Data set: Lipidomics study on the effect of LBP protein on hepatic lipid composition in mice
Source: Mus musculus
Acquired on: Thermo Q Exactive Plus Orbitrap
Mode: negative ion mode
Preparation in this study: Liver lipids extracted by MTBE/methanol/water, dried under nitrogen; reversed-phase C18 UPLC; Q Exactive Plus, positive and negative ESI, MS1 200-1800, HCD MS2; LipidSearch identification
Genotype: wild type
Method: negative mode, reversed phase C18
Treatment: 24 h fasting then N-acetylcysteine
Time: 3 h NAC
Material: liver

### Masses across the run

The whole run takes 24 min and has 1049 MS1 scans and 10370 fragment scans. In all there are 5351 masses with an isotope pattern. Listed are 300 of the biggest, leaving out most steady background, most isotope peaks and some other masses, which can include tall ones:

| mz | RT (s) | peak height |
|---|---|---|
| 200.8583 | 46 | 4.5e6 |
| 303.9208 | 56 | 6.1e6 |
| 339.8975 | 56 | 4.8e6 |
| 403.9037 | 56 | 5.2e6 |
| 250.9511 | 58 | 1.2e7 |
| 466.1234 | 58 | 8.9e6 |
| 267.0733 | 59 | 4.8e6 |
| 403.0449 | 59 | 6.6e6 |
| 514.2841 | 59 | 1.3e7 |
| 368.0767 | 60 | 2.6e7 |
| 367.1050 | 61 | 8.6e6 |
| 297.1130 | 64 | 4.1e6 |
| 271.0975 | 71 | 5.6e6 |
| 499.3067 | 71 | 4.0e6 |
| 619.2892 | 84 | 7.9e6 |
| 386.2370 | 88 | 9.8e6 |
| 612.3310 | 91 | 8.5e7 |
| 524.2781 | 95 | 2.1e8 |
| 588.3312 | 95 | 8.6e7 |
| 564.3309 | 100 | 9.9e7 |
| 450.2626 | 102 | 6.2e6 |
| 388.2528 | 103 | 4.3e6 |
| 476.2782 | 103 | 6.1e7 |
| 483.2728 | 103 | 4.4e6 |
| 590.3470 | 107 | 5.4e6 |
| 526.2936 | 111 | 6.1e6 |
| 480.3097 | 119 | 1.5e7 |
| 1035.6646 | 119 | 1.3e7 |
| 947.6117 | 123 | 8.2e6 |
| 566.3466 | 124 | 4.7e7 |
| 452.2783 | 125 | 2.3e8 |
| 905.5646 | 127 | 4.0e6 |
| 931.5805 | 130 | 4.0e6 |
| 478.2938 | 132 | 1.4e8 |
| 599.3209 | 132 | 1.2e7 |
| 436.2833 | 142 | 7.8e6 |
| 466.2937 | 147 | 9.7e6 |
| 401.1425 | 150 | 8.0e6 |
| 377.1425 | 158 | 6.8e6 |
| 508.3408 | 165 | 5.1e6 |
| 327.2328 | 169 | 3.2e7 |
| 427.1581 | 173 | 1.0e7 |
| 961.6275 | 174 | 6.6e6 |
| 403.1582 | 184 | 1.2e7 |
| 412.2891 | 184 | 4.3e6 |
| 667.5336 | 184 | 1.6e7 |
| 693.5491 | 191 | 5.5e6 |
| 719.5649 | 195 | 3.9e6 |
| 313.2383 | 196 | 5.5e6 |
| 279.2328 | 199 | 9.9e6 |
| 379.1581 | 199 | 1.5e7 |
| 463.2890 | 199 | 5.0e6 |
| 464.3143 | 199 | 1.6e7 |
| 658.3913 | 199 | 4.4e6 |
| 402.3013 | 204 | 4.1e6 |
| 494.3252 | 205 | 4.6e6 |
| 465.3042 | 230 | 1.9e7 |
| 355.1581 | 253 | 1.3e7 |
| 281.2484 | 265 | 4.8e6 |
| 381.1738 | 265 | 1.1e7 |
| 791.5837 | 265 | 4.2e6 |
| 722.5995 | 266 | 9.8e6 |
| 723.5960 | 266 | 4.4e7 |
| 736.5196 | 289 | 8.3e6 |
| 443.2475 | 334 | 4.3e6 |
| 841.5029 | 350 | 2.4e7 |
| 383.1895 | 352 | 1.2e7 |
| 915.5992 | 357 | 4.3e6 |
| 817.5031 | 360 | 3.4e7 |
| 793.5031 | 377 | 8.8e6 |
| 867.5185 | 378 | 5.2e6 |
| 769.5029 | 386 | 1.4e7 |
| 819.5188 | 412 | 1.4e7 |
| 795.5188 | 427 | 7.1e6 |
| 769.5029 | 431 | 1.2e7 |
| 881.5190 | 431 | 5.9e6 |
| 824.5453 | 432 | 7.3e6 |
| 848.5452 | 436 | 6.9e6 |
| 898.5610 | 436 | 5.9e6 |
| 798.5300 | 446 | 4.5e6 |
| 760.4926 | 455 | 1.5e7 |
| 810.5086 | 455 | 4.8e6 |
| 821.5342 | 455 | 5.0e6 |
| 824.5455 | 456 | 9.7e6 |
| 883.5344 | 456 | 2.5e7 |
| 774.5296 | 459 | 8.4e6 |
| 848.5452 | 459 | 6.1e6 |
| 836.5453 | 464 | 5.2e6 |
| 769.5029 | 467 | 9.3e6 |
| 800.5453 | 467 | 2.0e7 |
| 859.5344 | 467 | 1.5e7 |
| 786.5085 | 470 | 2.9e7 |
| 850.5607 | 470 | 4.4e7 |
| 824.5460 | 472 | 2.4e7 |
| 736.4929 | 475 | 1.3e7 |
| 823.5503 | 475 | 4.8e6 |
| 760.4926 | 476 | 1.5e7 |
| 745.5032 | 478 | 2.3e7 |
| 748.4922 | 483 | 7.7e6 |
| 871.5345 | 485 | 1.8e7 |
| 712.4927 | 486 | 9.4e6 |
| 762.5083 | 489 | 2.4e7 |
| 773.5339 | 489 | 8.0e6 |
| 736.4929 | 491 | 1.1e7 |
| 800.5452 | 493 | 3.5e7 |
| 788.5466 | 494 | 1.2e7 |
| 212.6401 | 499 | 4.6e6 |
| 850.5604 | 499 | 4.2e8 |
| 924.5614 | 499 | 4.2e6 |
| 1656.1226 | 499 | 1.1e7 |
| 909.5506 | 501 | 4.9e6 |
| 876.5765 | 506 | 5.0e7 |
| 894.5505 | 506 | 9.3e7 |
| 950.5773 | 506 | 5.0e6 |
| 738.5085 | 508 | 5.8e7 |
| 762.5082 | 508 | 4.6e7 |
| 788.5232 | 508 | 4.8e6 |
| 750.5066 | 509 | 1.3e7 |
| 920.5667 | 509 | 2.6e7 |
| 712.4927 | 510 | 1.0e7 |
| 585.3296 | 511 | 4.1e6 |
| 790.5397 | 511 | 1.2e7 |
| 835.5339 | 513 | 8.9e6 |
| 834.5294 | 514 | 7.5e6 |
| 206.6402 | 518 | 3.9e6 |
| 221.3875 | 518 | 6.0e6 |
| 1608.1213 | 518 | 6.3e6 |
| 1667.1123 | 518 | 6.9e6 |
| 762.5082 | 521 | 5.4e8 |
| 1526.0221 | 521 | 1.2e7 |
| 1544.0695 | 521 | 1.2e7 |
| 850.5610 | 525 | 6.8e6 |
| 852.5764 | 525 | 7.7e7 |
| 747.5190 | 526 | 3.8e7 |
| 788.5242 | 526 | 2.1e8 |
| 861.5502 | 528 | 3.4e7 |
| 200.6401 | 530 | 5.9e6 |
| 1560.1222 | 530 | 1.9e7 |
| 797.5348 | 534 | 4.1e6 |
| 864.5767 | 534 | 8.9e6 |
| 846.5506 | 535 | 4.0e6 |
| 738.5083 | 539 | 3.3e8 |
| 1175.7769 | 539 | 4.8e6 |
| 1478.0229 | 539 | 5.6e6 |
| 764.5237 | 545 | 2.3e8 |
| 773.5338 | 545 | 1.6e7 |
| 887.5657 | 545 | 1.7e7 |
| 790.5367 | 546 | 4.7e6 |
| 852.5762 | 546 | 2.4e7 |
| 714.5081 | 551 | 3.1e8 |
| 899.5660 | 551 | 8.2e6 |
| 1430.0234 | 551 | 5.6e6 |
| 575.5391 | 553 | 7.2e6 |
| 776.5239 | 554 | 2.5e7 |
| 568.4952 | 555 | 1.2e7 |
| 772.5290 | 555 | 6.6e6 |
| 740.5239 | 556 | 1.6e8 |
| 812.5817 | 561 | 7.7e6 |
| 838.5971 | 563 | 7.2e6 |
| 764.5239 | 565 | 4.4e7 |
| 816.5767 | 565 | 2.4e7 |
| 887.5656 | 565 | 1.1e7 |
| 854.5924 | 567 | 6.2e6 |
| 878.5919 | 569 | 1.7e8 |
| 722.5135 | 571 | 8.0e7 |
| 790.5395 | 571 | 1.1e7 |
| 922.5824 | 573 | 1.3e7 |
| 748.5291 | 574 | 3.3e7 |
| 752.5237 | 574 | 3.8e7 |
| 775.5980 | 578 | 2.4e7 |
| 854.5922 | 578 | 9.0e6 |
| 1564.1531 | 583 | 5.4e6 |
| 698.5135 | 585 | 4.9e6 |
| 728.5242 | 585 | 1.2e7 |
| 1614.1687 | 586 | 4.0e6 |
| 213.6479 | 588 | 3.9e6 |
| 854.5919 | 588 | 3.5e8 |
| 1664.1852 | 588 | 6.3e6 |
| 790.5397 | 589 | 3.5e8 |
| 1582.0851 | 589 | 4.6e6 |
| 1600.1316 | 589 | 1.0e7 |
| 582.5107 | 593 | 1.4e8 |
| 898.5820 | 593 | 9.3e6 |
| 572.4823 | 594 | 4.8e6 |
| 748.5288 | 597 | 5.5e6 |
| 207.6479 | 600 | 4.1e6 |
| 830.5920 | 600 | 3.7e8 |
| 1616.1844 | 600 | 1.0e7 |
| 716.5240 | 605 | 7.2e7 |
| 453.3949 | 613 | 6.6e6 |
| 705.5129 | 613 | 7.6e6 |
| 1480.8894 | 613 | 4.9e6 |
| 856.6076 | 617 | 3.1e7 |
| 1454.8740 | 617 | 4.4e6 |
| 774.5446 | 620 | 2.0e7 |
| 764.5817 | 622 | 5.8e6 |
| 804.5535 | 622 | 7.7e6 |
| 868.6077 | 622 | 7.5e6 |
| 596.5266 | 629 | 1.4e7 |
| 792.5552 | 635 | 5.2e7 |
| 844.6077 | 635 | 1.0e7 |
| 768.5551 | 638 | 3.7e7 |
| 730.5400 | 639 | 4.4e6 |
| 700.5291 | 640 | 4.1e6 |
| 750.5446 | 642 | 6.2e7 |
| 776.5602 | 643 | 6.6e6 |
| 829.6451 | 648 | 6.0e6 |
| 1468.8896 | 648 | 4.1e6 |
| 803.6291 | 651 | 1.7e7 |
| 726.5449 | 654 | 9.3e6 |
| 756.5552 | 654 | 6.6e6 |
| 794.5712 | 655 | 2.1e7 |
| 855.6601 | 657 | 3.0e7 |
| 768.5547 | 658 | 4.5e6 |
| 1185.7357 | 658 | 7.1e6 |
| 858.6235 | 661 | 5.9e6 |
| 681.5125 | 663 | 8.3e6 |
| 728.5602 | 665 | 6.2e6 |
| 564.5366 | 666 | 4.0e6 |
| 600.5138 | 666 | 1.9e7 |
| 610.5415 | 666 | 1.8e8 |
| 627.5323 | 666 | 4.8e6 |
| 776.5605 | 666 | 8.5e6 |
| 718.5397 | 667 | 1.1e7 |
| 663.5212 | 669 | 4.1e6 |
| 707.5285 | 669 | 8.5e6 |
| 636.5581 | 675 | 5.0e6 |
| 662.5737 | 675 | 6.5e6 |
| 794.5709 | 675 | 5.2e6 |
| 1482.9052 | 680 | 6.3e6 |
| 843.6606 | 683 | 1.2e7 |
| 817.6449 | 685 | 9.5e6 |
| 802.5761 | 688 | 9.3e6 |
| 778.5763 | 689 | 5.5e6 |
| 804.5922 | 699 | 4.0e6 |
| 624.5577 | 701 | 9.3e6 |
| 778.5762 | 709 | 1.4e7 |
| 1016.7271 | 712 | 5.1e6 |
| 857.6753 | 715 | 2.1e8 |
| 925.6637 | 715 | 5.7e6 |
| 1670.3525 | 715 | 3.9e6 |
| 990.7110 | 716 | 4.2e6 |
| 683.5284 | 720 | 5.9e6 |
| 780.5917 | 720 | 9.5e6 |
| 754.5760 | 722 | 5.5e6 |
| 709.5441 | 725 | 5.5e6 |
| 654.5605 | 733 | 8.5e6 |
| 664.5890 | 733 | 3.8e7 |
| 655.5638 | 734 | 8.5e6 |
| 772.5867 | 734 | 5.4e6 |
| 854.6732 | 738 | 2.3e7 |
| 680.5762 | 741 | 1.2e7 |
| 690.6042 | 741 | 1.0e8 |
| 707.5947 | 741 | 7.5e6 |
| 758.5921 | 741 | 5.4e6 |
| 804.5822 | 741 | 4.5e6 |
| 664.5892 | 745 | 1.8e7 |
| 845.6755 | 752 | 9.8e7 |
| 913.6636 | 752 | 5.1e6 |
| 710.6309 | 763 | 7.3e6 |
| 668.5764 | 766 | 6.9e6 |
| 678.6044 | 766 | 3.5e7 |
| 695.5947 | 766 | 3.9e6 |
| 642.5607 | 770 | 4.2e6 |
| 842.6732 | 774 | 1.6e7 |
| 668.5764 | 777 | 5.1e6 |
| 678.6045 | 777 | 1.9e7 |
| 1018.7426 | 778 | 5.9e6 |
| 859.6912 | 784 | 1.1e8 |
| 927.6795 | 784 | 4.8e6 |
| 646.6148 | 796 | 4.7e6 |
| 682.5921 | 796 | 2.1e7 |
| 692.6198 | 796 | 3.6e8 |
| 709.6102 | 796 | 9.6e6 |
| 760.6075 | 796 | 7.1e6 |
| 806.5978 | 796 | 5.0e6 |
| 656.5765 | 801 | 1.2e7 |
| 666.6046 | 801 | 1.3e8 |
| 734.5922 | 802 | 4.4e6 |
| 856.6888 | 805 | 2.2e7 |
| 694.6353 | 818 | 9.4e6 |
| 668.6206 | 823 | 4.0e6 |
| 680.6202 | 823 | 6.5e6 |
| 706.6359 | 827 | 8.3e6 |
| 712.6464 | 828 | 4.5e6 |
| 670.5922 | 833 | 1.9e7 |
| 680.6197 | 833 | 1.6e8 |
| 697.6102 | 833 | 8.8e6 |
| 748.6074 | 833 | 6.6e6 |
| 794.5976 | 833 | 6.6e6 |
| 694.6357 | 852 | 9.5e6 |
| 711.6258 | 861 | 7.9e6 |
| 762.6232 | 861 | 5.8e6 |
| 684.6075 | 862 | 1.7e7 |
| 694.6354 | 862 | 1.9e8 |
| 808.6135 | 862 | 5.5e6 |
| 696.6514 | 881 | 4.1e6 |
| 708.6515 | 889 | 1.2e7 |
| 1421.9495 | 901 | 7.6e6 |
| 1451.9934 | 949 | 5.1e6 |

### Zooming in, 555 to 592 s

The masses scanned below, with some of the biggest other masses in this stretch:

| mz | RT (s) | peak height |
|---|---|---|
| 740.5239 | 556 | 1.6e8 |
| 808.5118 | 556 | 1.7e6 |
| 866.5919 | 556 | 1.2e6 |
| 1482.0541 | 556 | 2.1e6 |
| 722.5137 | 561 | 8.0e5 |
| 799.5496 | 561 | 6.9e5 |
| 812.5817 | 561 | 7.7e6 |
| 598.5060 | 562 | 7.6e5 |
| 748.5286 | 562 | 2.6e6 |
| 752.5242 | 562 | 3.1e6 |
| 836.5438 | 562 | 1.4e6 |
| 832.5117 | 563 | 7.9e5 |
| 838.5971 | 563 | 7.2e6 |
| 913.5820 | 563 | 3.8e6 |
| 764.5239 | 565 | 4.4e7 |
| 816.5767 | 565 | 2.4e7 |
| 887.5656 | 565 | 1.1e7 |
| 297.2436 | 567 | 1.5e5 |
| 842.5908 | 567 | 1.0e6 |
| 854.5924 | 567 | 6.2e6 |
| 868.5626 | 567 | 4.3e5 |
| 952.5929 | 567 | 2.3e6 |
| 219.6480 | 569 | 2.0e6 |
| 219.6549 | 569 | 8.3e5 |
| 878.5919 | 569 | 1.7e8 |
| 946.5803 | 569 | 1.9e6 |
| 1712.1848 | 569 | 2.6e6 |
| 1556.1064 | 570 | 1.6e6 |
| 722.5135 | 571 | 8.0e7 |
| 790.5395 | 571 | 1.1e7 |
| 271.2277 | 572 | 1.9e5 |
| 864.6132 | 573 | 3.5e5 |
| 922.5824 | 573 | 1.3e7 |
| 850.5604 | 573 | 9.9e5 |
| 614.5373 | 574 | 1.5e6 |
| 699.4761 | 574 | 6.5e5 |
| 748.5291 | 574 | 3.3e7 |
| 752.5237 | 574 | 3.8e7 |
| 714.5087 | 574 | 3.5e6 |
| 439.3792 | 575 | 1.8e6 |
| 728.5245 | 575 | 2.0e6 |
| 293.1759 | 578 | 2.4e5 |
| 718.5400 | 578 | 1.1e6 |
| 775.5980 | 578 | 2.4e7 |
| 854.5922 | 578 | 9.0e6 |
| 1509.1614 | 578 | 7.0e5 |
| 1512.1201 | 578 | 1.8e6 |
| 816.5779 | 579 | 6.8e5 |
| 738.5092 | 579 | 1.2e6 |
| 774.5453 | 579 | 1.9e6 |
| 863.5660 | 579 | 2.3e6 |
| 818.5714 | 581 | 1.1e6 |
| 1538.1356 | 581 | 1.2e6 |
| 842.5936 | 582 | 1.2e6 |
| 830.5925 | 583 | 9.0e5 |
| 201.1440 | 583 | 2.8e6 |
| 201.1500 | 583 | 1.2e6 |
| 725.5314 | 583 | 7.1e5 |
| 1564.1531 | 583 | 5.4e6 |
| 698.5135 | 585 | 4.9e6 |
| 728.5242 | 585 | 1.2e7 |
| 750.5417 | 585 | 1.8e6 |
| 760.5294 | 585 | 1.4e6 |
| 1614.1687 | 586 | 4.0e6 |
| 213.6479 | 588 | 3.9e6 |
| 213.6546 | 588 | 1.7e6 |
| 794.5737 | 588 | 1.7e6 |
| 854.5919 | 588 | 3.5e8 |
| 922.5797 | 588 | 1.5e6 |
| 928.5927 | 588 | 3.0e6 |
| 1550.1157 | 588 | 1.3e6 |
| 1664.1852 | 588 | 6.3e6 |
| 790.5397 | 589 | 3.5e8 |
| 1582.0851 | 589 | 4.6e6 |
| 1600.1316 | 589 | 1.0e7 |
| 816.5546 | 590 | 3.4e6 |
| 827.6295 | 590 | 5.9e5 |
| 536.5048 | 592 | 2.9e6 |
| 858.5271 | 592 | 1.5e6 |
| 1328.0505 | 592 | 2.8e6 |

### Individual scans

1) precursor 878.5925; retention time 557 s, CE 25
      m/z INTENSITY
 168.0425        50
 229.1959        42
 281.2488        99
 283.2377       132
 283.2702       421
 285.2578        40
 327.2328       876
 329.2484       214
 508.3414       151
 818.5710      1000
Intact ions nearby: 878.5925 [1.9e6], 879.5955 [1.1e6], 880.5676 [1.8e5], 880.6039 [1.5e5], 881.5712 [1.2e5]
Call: [M+HCOO]- of PC 18:1_22:5, C48H84NO8P (rule-based lipid annotation).
Peak formulas, by exact mass: 168.0425 C4H11NO4P-; 229.1959 C17H25-; 281.2488 C18H33O2-; 285.2578 C21H33-; 327.2328 C22H31O2-; 329.2484 C22H33O2-; 818.5710 C47H81NO8P- loss of C2H4O2

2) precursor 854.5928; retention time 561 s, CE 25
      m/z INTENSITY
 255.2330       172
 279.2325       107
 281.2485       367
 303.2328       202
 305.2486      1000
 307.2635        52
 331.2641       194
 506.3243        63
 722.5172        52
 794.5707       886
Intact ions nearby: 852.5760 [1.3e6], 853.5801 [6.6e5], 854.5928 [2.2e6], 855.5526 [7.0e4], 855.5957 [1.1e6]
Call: Fragments are those of a phosphatidylcholine. Mass fits PC 38:4, C46H84NO8P, as [M+HCOO]-. Sum composition; the individual chains are not resolved.
Peak formulas, by exact mass: 255.2330 C16H31O2-; 279.2325 C18H31O2-; 281.2485 C18H33O2-; 303.2328 C20H31O2-; 305.2486 C20H33O2-; 307.2635 C20H35O2-; 331.2641 C22H35O2-; 506.3243 C25H49NO7P-; 794.5707 C45H81NO8P- loss of C2H4O2

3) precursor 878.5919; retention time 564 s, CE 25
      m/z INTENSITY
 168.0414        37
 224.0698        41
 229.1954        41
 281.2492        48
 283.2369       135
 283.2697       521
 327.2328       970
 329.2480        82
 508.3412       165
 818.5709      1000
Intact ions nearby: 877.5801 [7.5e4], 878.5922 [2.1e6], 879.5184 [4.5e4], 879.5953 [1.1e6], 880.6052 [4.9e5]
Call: C49H85NO10P-; most likely C48H84NO8P as [M+HCOO]-. No structure assigned.
Peak formulas, by exact mass: 224.0698 C7H15NO5P-; 229.1954 C17H25-; 281.2492 C18H33O2-; 327.2328 C22H31O2-; 329.2480 C22H33O2-; 508.3412 C25H51NO7P-; 818.5709 C47H81NO8P- loss of C2H4O2

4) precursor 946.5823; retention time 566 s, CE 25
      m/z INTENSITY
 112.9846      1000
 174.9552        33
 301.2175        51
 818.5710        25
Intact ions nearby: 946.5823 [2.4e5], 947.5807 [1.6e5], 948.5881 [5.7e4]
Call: Elutes with scan 1, and the two masses fit one molecule, C48H84NO8P, as [M+HCOO]- there and [M+HCOO+HCOONa]- here. That would make the ion C50H86NNaO12P-.
Peak formulas, by exact mass: 112.9846 C2H2NaO4-; 301.2175 C20H29O2-

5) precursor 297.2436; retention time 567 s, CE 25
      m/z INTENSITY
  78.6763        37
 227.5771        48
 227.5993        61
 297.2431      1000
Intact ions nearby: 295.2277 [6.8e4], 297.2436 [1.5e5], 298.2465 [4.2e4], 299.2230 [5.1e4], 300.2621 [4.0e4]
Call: The ion is C18H33O3-. This scan alone may not settle the call.

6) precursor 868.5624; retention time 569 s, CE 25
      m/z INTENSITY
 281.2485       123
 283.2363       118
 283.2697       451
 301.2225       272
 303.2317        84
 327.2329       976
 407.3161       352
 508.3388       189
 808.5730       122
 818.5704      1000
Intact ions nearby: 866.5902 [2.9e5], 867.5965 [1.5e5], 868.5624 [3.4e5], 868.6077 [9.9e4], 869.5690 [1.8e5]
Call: This mass peaks at the same time as that of scan 1, and the two masses fit one molecule, C48H84NO8P, as [M+HCOO]- there and [M+Cl]- here. The ion is then C48H84ClNO8P-.

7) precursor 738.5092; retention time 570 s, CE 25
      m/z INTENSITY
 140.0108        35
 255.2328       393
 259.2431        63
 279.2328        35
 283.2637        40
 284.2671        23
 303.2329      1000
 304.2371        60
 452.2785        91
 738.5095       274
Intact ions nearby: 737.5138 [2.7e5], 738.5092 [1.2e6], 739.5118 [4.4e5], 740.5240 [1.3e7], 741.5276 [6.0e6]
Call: [M-H]- of PE 16:0_20:4, C41H74NO8P (rule-based lipid annotation).
Peak formulas, by exact mass: 255.2328 C16H31O2-; 259.2431 C19H31-; 303.2329 C20H31O2-; 452.2785 C21H43NO7P-; 738.5095 precursor

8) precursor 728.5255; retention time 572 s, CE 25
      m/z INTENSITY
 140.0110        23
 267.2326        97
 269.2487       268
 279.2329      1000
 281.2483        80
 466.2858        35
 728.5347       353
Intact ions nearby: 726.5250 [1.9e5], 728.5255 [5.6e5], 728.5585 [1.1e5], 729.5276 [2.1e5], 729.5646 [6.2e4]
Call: Level 3: PE 17:0_18:2 | C40H76NO8P | [M-H]-.
Peak formulas, by exact mass: 267.2326 C17H31O2-; 269.2487 C17H33O2-; 279.2329 C18H31O2-; 281.2483 C18H33O2-

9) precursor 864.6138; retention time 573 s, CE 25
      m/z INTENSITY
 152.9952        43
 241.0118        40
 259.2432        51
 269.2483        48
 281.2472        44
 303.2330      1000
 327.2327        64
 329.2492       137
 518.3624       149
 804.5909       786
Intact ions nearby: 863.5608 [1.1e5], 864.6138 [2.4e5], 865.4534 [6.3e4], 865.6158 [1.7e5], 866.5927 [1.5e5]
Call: Tentatively the lipid PC O-40:6 (C48H86NO7P, [M+HCOO]-).
Peak formulas, by exact mass: 152.9952 C3H6O5P-; 259.2432 C19H31-; 269.2483 C17H33O2-; 303.2330 C20H31O2-; 327.2327 C22H31O2-; 329.2492 C22H33O2-; 518.3624 C27H53NO6P-; 804.5909 C47H83NO7P- loss of C2H4O2

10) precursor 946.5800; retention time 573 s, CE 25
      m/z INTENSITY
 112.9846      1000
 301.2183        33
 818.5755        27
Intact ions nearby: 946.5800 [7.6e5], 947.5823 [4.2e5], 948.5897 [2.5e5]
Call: This mass peaks at the same time as that of scan 1, and the two masses fit one molecule, C48H84NO8P, as [M+HCOO]- there and [M+HCOO+HCOONa]- here. That would make the ion C50H86NNaO12P-.
Peak formulas, by exact mass: 112.9846 C2H2NaO4-

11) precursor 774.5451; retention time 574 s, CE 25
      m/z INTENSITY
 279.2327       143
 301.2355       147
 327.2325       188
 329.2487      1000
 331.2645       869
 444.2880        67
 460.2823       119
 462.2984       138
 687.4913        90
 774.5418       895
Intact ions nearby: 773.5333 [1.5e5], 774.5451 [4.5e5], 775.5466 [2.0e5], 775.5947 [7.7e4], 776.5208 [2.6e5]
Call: C45H77NO7P-; most likely C45H78NO7P as [M-H]-. No structure assigned.
Peak formulas, by exact mass: 279.2327 C18H31O2-; 327.2325 C22H31O2-; 329.2487 C22H33O2-; 331.2645 C22H35O2-; 444.2880 C23H43NO5P-; 460.2823 C23H43NO6P-; 462.2984 C23H45NO6P-; 774.5418 precursor

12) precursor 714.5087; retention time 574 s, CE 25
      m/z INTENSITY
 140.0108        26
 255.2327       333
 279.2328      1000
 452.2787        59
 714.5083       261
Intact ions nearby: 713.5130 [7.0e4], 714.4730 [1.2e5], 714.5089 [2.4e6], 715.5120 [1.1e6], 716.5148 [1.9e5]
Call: The fragments point to phosphatidylethanolamine: PE 16:0_18:2, C39H74NO8P, [M-H]-.
Peak formulas, by exact mass: 255.2327 C16H31O2-; 279.2328 C18H31O2-; 452.2787 C21H43NO7P-; 714.5083 precursor

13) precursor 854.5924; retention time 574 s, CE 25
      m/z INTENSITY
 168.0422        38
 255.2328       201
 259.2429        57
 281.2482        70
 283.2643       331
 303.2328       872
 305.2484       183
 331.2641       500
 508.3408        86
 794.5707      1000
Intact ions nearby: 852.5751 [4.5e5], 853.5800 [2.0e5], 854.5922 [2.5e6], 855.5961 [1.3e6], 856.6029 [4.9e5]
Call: Level 3: PC 38:4 | C46H84NO8P | [M+HCOO]-.
Peak formulas, by exact mass: 255.2328 C16H31O2-; 259.2429 C19H31-; 281.2482 C18H33O2-; 283.2643 C18H35O2-; 303.2328 C20H31O2-; 305.2484 C20H33O2-; 331.2641 C22H35O2-; 508.3408 C25H51NO7P-; 794.5707 C45H81NO8P- loss of C2H4O2

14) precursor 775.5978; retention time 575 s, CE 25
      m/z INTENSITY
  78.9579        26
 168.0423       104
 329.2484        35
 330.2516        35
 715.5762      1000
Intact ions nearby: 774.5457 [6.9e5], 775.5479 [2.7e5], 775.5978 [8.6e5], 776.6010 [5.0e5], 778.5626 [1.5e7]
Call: sphingomyelin; SM 36:1;O2; C41H83N2O6P; [M+HCOO]-.
Peak formulas, by exact mass: 168.0423 C4H11NO4P-; 715.5762 C40H80N2O6P- loss of C2H4O2

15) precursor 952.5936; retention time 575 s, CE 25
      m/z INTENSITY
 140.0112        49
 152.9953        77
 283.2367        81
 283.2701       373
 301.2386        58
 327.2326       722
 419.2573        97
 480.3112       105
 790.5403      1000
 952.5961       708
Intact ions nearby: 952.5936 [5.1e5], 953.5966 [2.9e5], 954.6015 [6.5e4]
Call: Tentative composition C51H87NO13P-.
Peak formulas, by exact mass: 140.0112 C2H7NO4P-; 152.9953 C3H6O5P-; 301.2386 C17H33O4-; 327.2326 C22H31O2-; 419.2573 C21H40O6P-; 480.3112 C30H42NO4-; 790.5403 C45H77NO8P-; 952.5961 precursor
Possible structures for C51H88NO13P [M-H]- (probability): CCC=CCC=CCC=CCC=CCC=CCC=CCCC(=O)OC(COC(=O)CCCCCCCCCCCCCCCCC)COP(=O)(O)OCCNCC1(O)OCC(O)C(O)C1O 0.50; none of these 0.50

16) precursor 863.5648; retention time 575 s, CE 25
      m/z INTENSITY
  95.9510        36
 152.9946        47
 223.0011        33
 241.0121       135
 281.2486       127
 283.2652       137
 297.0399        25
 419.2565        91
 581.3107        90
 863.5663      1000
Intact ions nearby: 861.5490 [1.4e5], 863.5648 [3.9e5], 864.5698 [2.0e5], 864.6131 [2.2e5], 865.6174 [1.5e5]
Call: phosphatidylinositol; PI 18:0_18:1; C45H85O13P; [M-H]-. Chain lengths come from the fragments; sn-positions and double-bond positions are open.
Peak formulas, by exact mass: 223.0011 C6H8O7P-; 241.0121 C6H10O8P-; 281.2486 C18H33O2-; 297.0399 C16H9O6-; 419.2565 C21H40O6P-; 581.3107 C27H50O11P-; 863.5663 precursor

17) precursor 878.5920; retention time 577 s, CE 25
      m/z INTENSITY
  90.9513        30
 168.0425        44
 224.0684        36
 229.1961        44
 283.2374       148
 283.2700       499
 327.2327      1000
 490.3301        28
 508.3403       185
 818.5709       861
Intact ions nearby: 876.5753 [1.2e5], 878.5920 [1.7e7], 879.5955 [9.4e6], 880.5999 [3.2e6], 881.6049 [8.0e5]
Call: C49H85NO10P-; most likely C48H84NO8P as [M+HCOO]-. No structure assigned.
Peak formulas, by exact mass: 168.0425 C4H11NO4P-; 229.1961 C17H25-; 327.2327 C22H31O2-; 508.3403 C25H51NO7P-; 818.5709 C47H81NO8P- loss of C2H4O2

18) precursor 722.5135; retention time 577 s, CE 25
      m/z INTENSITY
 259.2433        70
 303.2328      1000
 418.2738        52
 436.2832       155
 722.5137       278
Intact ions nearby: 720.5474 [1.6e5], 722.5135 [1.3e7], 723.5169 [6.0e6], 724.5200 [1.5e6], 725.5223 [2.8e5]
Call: The ion is C41H73NO7P-.
Peak formulas, by exact mass: 259.2433 C19H31-; 303.2328 C20H31O2-; 436.2832 C21H43NO6P-; 722.5137 precursor

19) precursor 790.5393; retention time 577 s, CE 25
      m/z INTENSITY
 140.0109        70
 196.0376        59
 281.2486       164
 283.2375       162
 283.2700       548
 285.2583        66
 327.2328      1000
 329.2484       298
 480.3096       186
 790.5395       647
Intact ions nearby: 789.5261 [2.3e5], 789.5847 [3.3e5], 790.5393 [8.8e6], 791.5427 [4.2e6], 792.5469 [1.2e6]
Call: Fragments are those of a phosphatidylethanolamine. Mass fits PE 18:1_22:5, C45H78NO8P, as [M-H]-.
Peak formulas, by exact mass: 140.0109 C2H7NO4P-; 196.0376 C5H11NO5P-; 281.2486 C18H33O2-; 285.2583 C21H33-; 327.2328 C22H31O2-; 329.2484 C22H33O2-; 480.3096 C23H47NO7P-; 790.5395 precursor

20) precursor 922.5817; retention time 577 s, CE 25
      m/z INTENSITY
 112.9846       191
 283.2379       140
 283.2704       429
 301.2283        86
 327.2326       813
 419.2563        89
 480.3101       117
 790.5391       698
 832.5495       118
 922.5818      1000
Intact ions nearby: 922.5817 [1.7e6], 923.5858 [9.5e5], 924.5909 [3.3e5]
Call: The ion is C48H86NNaO12P-. This ion alone may not settle the call.
Peak formulas, by exact mass: 112.9846 C2H2NaO4-; 327.2326 C22H31O2-; 790.5391 C45H77NO8P-; 832.5495 C47H79NO9P-; 922.5818 precursor

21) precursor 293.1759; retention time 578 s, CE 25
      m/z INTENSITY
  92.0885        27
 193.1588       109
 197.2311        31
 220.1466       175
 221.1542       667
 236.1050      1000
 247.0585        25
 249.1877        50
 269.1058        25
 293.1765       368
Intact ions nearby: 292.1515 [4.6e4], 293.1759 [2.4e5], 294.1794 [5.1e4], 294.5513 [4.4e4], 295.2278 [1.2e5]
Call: C17H25O4-; most likely C17H26O4 as [M-H]-. No structure assigned.
Peak formulas, by exact mass: 193.1588 C13H21O-; 220.1466 C14H20O2-•; 221.1542 C14H21O2- loss of C3H4O2; 236.1050 C13H16O4-•; 293.1765 precursor
Possible structures for C17H26O4 [M-H]- (probability): CC(C)(C)C1=CC(O)(CCC(=O)O)C=C(C(C)(C)C)C1=O 0.36; CCOC(=O)C1=CC(O)(C(C)(C)C)C(=O)C(C(C)(C)C)=C1 0.04; (3,5-ditert-butyl-4-hydroxyphenyl) 3-hydroxypropanoate, CC(C)(C)c1cc(OC(=O)CCO)cc(C(C)(C)C)c1O 0.04; none of these 0.56

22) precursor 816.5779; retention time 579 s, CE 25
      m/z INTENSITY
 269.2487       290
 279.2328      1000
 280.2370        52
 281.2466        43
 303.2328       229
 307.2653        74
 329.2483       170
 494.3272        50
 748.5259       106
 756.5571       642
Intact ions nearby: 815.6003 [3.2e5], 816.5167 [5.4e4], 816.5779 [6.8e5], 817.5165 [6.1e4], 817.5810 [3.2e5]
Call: Lipid: PC 17:0_18:2 (C43H82NO8P, [M+HCOO]-).
Peak formulas, by exact mass: 269.2487 C17H33O2-; 279.2328 C18H31O2-; 303.2328 C20H31O2-; 329.2483 C22H33O2-

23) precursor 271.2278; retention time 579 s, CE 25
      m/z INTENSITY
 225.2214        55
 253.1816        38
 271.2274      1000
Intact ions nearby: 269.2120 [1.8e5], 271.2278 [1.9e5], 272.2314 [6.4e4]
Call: The ion is C16H31O3-. This scan alone may not settle the call.
Peak formulas, by exact mass: 225.2214 C15H29O- loss of CH2O2; 271.2274 precursor

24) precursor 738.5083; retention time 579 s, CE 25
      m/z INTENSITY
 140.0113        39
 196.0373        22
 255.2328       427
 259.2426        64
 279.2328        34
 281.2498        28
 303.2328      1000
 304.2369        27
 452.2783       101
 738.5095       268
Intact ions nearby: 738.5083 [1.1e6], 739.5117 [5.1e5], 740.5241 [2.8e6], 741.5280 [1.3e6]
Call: The fragments point to phosphatidylethanolamine: PE 16:0_20:4, C41H74NO8P, [M-H]-.
Peak formulas, by exact mass: 255.2328 C16H31O2-; 259.2426 C19H31-; 303.2328 C20H31O2-; 452.2783 C21H43NO7P-; 738.5095 precursor

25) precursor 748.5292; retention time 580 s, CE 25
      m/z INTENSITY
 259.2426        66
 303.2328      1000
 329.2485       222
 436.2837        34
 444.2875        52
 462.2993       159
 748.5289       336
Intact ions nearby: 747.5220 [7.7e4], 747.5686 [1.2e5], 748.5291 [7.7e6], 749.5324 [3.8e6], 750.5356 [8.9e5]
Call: The ion is C43H75NO7P-.
Peak formulas, by exact mass: 259.2426 C19H31-; 303.2328 C20H31O2-; 329.2485 C22H33O2-; 444.2875 C23H43NO5P-; 462.2993 C23H45NO6P-; 748.5289 precursor

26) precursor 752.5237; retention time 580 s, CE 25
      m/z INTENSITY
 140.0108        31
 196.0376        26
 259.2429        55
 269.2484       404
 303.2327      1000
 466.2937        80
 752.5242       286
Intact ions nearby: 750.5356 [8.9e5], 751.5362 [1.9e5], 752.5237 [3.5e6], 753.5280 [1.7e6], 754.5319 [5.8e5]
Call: phosphatidylethanolamine; PE 17:0_20:4; C42H76NO8P; [M-H]-.
Peak formulas, by exact mass: 259.2429 C19H31-; 269.2484 C17H33O2-; 303.2327 C20H31O2-; 466.2937 C22H45NO7P-; 752.5242 precursor

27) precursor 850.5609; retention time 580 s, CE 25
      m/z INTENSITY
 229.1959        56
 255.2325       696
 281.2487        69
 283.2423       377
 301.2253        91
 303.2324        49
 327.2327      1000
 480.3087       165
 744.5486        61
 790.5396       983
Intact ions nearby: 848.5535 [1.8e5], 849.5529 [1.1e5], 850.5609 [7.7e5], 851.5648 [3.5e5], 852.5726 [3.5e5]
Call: The fragments point to phosphatidylcholine: PC 16:0_22:6, C46H80NO8P, [M+HCOO]-.
Peak formulas, by exact mass: 229.1959 C17H25-; 255.2325 C16H31O2-; 281.2487 C18H33O2-; 283.2423 C21H31-; 303.2324 C20H31O2-; 327.2327 C22H31O2-; 480.3087 C23H47NO7P-; 790.5396 C45H77NO8P- loss of C2H4O2

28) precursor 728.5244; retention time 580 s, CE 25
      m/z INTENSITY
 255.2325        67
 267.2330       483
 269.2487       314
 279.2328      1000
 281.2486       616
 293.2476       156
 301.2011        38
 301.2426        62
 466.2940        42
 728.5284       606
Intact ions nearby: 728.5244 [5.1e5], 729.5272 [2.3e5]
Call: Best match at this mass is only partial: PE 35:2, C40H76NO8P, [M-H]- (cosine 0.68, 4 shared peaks).

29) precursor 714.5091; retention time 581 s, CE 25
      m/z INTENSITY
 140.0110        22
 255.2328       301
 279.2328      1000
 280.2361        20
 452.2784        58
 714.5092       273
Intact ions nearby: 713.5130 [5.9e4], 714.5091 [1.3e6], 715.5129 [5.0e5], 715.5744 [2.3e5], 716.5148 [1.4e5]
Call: PE 16:0_18:2, C39H74NO8P, [M-H]-; phosphatidylethanolamine by its class-specific fragments.
Peak formulas, by exact mass: 255.2328 C16H31O2-; 279.2328 C18H31O2-; 452.2784 C21H43NO7P-; 714.5092 precursor

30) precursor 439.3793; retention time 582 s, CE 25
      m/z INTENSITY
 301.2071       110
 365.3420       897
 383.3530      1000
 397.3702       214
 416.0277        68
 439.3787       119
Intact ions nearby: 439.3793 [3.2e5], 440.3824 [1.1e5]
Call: The ion is C27H51O4-.
Peak formulas, by exact mass: 365.3420 C24H45O2- loss of C3H6O2; 383.3530 C24H47O3- loss of C3H4O; 439.3787 precursor

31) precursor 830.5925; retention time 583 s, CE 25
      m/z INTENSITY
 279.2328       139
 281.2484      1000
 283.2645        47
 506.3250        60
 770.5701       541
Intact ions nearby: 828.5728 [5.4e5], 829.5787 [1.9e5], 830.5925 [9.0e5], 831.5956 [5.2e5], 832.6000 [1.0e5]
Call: Lipid: PC 18:1_18:1 (C44H84NO8P, [M+HCOO]-).
Peak formulas, by exact mass: 279.2328 C18H31O2-; 281.2484 C18H33O2-; 283.2645 C18H35O2-; 506.3250 C25H49NO7P-; 770.5701 C43H81NO8P- loss of C2H4O2

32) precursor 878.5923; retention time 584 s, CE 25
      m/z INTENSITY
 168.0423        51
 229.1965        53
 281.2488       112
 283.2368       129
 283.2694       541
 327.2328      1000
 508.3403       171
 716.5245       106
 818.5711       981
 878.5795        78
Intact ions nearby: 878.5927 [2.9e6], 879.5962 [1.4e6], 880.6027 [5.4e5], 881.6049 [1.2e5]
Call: C49H85NO10P-; most likely C48H84NO8P as [M+HCOO]-. No structure assigned. Likely class: Glycerophospholipids.
Peak formulas, by exact mass: 168.0423 C4H11NO4P-; 229.1965 C17H25-; 281.2488 C18H33O2-; 327.2328 C22H31O2-; 508.3403 C25H51NO7P-; 818.5711 C47H81NO8P- loss of C2H4O2

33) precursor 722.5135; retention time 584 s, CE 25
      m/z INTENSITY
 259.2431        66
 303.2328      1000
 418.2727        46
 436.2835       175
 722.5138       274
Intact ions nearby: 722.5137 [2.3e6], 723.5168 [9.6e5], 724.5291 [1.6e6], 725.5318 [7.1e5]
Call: C41H73NO7P-; most likely C41H74NO7P as [M-H]-. No structure assigned.
Peak formulas, by exact mass: 259.2431 C19H31-; 303.2328 C20H31O2-; 418.2727 C21H41NO5P-; 436.2835 C21H43NO6P-; 722.5138 precursor

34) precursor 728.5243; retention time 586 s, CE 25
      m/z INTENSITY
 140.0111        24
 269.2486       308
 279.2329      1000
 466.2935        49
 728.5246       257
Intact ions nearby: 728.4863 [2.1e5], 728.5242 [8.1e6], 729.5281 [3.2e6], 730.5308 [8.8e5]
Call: [M-H]- of PE 17:0_18:2, C40H76NO8P (rule-based lipid annotation).
Peak formulas, by exact mass: 269.2486 C17H33O2-; 279.2329 C18H31O2-; 466.2935 C22H45NO7P-; 728.5246 precursor

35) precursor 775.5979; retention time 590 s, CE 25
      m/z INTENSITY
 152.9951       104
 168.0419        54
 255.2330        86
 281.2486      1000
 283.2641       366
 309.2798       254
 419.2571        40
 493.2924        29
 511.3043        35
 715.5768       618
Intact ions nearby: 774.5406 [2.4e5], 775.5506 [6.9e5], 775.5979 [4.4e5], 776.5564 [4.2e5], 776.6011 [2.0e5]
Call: Likely the lipid SM 36:1;O2 (C41H83N2O6P, [M+HCOO]-). The spectrum may be mixed.
Peak formulas, by exact mass: 152.9951 C3H6O5P-; 255.2330 C16H31O2-; 281.2486 C18H33O2-; 283.2641 C18H35O2-; 309.2798 C20H37O2-; 419.2571 C21H40O6P-; 715.5768 C40H80N2O6P- loss of C2H4O2

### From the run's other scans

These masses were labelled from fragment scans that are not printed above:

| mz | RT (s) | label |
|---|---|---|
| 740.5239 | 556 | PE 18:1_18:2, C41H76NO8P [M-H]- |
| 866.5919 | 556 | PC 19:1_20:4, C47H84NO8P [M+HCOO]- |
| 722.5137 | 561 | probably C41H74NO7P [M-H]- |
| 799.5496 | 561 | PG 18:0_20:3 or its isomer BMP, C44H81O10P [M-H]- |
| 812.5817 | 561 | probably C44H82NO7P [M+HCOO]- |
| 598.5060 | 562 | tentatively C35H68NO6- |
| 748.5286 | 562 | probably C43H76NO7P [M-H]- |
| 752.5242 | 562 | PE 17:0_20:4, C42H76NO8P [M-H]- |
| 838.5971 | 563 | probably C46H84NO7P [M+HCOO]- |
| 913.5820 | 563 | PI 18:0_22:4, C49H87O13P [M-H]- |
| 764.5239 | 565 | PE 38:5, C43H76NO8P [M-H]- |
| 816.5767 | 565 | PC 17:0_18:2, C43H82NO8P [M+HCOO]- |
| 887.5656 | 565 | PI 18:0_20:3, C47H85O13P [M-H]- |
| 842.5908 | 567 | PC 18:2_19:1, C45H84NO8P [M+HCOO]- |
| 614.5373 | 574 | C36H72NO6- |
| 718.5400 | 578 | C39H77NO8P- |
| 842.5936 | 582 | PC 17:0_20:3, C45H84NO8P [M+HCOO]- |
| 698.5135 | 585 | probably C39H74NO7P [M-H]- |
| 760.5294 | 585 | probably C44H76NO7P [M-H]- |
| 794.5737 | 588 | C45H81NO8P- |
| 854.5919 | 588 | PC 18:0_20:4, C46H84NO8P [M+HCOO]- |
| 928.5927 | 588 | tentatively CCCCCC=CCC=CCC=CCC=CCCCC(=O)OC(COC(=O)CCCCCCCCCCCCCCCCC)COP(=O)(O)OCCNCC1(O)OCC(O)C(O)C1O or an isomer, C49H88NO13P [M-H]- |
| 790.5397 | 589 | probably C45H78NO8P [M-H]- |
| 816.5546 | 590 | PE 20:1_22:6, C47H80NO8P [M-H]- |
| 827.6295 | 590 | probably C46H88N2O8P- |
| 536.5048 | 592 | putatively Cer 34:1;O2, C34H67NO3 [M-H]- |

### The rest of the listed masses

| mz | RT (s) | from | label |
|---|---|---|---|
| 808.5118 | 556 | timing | probably [M-H+HCOONa]- of the molecule that gives 740.5239 (PE 18:1_18:2) |
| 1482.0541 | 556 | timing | probably [2M-H]- of the molecule that gives 740.5239 (PE 18:1_18:2) |
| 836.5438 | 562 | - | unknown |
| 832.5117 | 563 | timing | probably [M-H+HCOONa]- of the molecule that gives 764.5239 (PE 38:5) |
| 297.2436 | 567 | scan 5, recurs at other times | probably C18H33O3- (perhaps background, or a peak's tail) |
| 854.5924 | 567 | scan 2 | PC 38:4, C46H84NO8P [M+HCOO]- |
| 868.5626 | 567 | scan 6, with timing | probably [M+Cl]- of the molecule that gives 878.5919 (PC 18:1_22:5) |
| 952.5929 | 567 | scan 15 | tentatively C51H87NO13P- |
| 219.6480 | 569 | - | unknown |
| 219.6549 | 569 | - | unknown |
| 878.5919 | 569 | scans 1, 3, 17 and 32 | PC 18:1_22:5, C48H84NO8P [M+HCOO]- |
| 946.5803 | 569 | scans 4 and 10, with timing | probably [M+HCOO+HCOONa]- of the molecule that gives 878.5919 (PC 18:1_22:5) |
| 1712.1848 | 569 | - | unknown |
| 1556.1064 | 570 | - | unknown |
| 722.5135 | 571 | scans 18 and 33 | probably C41H74NO7P [M-H]- |
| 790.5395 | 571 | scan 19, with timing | PE 18:1_22:5, C45H78NO8P [M-H]-, though it may just be an in-source fragment of the molecule that gives 922.5824 (C48H86NNaO12P-) |
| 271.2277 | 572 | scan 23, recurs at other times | probably C16H31O3- (perhaps background, or a peak's tail) |
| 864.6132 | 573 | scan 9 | tentatively PC O-40:6, C48H86NO7P [M+HCOO]- |
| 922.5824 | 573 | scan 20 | probably C48H86NNaO12P- |
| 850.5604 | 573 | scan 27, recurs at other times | PC 16:0_22:6, C46H80NO8P [M+HCOO]- (perhaps background, or a peak's tail) |
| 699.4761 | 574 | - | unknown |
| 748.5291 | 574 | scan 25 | C43H75NO7P- |
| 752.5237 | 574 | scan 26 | PE 17:0_20:4, C42H76NO8P [M-H]- |
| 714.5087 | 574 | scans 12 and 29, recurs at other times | PE 16:0_18:2, C39H74NO8P [M-H]- (perhaps background, or a peak's tail) |
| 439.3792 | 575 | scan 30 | C27H51O4- |
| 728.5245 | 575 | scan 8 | PE 17:0_18:2, C40H76NO8P [M-H]- |
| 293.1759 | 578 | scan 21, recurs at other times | probably C17H26O4 [M-H]- (perhaps background, or a peak's tail) |
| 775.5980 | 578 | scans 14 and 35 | SM 36:1;O2, C41H83N2O6P [M+HCOO]- |
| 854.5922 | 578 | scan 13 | PC 38:4, C46H84NO8P [M+HCOO]- |
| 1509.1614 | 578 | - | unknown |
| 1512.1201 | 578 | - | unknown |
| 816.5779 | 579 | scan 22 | PC 17:0_18:2, C43H82NO8P [M+HCOO]- |
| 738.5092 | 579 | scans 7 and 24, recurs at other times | PE 16:0_20:4, C41H74NO8P [M-H]- (perhaps background, or a peak's tail) |
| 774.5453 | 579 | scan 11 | probably C45H78NO7P [M-H]- |
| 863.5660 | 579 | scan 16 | PI 18:0_18:1, C45H85O13P [M-H]- |
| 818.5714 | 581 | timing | probably [M+Na-2H]- of the molecule that gives 842.5936 (PC 17:0_20:3) |
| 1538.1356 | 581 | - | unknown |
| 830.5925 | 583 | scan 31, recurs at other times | PC 18:1_18:1, C44H84NO8P [M+HCOO]- (perhaps background, or a peak's tail) |
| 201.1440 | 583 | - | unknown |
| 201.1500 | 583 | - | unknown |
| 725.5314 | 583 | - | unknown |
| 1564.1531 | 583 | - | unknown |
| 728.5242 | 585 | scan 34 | PE 17:0_18:2, C40H76NO8P [M-H]- |
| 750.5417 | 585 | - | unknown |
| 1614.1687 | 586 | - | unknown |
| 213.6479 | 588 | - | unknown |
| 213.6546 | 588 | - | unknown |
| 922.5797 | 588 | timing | probably [M+HCOO+HCOONa]- of the molecule that gives 854.5919 (PC 18:0_20:4) |
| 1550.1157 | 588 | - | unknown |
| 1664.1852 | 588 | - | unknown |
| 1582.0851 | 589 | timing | probably [2M-H]- of the molecule that gives 790.5397 (C45H78NO8P) |
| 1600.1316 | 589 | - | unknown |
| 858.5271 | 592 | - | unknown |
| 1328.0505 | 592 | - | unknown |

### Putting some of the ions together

- At 556 s, 3 masses probably come from one molecule, PE 18:1_18:2 (C41H76NO8P): 740.5239 [M-H]-, 808.5118 [M-H+HCOONa]- and 1482.0541 [2M-H]-.
- At 565 s, 2 masses probably come from one molecule, PE 38:5 (C43H76NO8P): 764.5239 [M-H]- and 832.5117 [M-H+HCOONa]-.
- At 569 s, 3 masses probably come from one molecule, PC 18:1_22:5 (C48H84NO8P): 878.5919 [M+HCOO]-, 868.5626 [M+Cl]- and 946.5803 [M+HCOO+HCOONa]-.
- At 582 s, 2 masses probably come from one molecule, PC 17:0_20:3 (C45H84NO8P): 842.5936 [M+HCOO]- and 818.5714 [M+Na-2H]-.
- At 588 s, 2 masses probably come from one molecule, PC 18:0_20:4 (C46H84NO8P): 854.5919 [M+HCOO]- and 922.5797 [M+HCOO+HCOONa]-.
- At 589 s, 2 masses probably come from one molecule, C45H78NO8P: 790.5397 [M-H]- and 1582.0851 [2M-H]-.